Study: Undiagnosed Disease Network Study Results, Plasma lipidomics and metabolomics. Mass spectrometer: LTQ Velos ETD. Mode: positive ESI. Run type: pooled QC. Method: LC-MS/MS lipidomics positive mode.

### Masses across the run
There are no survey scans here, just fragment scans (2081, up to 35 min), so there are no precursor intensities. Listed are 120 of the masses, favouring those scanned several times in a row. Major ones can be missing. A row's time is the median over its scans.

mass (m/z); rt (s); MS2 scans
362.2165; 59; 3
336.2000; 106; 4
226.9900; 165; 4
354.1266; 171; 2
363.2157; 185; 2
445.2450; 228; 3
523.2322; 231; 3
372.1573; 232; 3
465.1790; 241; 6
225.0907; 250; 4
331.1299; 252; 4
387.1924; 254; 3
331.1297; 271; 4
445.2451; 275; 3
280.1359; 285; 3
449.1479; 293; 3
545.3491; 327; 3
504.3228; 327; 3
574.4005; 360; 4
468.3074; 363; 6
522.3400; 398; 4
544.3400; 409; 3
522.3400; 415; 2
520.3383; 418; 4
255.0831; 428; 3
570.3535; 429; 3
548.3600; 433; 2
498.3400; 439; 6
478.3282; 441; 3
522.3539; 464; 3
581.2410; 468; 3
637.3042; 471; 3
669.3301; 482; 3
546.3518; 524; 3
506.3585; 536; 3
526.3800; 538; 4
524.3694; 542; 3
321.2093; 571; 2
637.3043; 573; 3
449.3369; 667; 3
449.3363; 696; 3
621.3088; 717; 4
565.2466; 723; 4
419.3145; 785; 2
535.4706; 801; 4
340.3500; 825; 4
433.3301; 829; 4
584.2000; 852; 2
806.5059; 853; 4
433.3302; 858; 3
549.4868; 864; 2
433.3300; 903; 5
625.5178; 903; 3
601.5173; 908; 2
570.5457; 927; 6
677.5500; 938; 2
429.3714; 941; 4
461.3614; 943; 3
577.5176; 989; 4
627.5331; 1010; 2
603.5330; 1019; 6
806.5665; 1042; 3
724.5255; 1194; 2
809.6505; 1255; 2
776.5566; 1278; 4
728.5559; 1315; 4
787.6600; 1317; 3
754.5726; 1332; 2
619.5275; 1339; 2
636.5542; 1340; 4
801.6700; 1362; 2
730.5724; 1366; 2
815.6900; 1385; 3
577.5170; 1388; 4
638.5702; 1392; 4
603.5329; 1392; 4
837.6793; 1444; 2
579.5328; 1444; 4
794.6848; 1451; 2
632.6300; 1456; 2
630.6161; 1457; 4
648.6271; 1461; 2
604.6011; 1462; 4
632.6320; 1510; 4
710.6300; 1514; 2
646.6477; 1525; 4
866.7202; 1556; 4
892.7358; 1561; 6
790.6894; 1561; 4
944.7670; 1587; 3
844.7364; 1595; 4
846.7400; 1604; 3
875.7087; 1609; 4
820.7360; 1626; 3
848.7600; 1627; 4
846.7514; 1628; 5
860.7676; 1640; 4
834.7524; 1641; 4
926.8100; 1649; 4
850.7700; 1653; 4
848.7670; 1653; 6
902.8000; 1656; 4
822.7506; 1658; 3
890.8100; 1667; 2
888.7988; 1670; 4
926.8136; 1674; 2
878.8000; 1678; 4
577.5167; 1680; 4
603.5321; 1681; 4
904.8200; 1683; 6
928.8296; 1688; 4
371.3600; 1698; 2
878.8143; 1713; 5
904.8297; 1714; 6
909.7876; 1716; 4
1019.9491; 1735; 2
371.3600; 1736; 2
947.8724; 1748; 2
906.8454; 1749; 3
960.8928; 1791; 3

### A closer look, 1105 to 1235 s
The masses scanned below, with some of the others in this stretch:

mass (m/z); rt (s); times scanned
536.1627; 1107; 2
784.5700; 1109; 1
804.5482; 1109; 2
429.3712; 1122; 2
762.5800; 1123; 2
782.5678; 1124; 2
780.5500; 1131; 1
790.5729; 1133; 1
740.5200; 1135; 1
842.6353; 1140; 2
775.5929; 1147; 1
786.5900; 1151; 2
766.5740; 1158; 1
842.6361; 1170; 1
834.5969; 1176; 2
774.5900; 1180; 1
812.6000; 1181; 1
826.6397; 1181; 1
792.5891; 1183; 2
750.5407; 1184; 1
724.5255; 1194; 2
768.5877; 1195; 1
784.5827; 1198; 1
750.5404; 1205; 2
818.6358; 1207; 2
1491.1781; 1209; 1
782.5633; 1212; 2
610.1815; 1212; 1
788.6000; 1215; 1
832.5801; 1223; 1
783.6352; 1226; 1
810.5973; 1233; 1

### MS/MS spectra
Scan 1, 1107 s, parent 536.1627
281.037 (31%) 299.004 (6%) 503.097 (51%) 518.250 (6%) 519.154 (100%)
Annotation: Reads as siloxane background ion. This scan alone may not settle the call. Confidence 0.93.

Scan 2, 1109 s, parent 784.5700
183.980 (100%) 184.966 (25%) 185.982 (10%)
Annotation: A weak lead: PC 34:1, C42H82NO8P, [M+Na]+. What was isolated is the M+2 isotope of that ion. Confidence 0.53.

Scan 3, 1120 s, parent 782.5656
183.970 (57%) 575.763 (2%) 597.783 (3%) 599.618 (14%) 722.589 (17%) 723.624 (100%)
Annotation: Best ion formula, uncertain: C42H82NNaO8P+. This scan alone may not settle the call. Some main peaks are unassigned, so the spectrum may be mixed.

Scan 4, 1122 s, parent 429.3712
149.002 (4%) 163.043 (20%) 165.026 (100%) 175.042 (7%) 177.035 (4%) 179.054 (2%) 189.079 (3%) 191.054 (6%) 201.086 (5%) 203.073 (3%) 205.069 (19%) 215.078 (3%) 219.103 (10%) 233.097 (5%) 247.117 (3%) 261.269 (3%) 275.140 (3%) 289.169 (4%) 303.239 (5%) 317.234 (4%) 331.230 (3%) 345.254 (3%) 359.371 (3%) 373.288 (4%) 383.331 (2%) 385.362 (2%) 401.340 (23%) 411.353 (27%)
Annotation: Ion formula C29H49O2+; adduct and structure open. This scan alone may not settle the call. Some main peaks are unassigned, so the spectrum may be mixed.

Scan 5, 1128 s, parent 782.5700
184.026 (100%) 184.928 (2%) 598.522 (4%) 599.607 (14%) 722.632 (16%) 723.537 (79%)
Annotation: Best ion formula, uncertain: C44H81NO8P+. This scan alone may not settle the call. Some main peaks are unassigned, so the spectrum may be mixed.

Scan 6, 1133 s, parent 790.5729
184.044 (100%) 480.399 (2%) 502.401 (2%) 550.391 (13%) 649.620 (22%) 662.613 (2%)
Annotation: Best ion formula, uncertain: C46H81NO7P+.

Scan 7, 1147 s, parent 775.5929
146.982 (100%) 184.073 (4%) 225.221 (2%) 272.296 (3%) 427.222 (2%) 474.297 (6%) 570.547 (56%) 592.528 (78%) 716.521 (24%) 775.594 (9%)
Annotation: Best ion formula, uncertain: C42H84N2O8P+. This scan alone may not settle the call. Confidence 0.78.
Fragment ions:
  474.297 C24H45NO6P+
  570.547 C35H72NO4+
  592.528 C37H70NO4+
  716.521 C39H75NO8P+ loss of C3H9N
  775.594 C42H84N2O8P+ (precursor)

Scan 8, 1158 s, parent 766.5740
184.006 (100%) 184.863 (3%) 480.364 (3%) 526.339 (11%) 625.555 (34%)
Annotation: Best ion formula, uncertain: C44H81NO7P+. This scan alone may not settle the call.

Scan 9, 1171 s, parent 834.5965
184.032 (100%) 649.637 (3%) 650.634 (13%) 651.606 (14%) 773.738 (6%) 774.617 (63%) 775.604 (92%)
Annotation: Best ion formula, uncertain: C48H85NO8P+. This scan alone may not settle the call. Confidence 0.57.
Fragment ions:
  651.606 C45H79O2+

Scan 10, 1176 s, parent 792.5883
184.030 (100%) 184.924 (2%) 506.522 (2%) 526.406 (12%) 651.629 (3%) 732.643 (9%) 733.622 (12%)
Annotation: Best ion formula, uncertain: C46H83NO7P+. Confidence 0.81. Likely class: Glycerophospholipids. This scan alone may not settle the call.

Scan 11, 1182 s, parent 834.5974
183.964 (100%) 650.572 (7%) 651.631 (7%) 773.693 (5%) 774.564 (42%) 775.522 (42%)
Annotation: Best ion formula, uncertain: C48H85NO8P+. This scan alone may not settle the call. Confidence 0.69.
Fragment ions:
  183.964 C2H3NO7P+
  650.572 C40H76NO5+

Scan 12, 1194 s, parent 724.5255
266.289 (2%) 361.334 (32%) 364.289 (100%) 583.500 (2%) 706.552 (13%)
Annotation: Likely the lipid PE 36:3 (C41H76NO8P, [M+H-H2O]+). This scan alone may not settle the call. Confidence 0.73.
Fragment ions:
  361.334 C24H43NO+•

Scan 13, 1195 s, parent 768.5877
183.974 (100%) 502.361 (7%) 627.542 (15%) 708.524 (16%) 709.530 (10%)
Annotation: Best ion formula, uncertain: C44H83NO7P+. Some main peaks are unassigned, so the spectrum may be mixed.

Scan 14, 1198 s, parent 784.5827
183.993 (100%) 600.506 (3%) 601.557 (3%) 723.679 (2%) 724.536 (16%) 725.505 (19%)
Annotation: Best ion formula, uncertain: C44H83NO8P+. This scan alone may not settle the call.

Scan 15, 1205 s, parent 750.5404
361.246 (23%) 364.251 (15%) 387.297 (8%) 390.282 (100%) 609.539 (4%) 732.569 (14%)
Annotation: Best ion formula, uncertain: C43H77NO7P+. This scan alone may not settle the call.

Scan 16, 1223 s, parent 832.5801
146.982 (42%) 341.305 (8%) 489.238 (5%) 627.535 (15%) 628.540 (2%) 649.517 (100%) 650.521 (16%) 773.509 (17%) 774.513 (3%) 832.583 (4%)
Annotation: A weak lead: PC 38:4, C46H84NO8P, [M+Na]+. Confidence 0.50.
Fragment ions:
  146.982 C2H5NaO4P+
  341.305 C21H41O3+
  489.238 C25H39NaO6P+
  627.535 C41H71O4+
  773.509 C43H75NaO8P+ loss of C3H9N
  832.583 C46H84NNaO8P+ (precursor)

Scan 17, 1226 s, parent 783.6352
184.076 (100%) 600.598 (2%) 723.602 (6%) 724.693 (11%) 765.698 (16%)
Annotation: Likely the lipid SM 40:3;O2 (C45H87N2O6P, [M+H]+). Confidence 0.89.
Fragment ions:
  184.076 C12H10NO+

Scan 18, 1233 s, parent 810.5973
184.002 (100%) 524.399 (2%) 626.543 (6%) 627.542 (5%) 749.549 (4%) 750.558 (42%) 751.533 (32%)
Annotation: Likely the lipid PC 38:4 (C46H84NO8P, [M+H]+). This scan alone may not settle the call. Confidence 0.82.

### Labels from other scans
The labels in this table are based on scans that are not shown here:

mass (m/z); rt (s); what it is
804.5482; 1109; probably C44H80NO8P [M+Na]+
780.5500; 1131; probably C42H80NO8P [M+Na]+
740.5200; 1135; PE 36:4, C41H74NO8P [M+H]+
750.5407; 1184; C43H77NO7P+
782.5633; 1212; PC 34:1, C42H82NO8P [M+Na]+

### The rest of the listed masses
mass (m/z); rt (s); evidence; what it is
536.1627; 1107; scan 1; probably a siloxane background ion
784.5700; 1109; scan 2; perhaps an isotope peak of C42H82NNaO8P+
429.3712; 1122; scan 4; probably C29H49O2+ (the spectrum may be mixed)
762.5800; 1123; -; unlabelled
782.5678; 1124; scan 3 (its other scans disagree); tentatively C42H82NNaO8P+ (the spectrum may be mixed)
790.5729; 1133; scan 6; tentatively C46H81NO7P+
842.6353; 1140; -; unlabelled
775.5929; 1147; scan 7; tentatively C42H84N2O8P+
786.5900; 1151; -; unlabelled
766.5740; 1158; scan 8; tentatively C44H81NO7P+
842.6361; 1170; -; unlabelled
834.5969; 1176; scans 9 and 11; tentatively C48H85NO8P+
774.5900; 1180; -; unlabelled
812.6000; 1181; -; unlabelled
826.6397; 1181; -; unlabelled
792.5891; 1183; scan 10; tentatively C46H83NO7P+
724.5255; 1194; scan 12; likely PE 36:3, C41H76NO8P [M+H-H2O]+
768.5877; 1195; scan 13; tentatively C44H83NO7P+ (the spectrum may be mixed)
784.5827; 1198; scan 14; tentatively C44H83NO8P+
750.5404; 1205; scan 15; tentatively C43H77NO7P+
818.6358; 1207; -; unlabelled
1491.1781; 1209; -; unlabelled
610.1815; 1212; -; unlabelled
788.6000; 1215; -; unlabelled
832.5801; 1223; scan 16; tentatively PC 38:4, C46H84NO8P [M+Na]+
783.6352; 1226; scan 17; likely SM 40:3;O2, C45H87N2O6P [M+H]+
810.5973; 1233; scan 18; likely PC 38:4, C46H84NO8P [M+H]+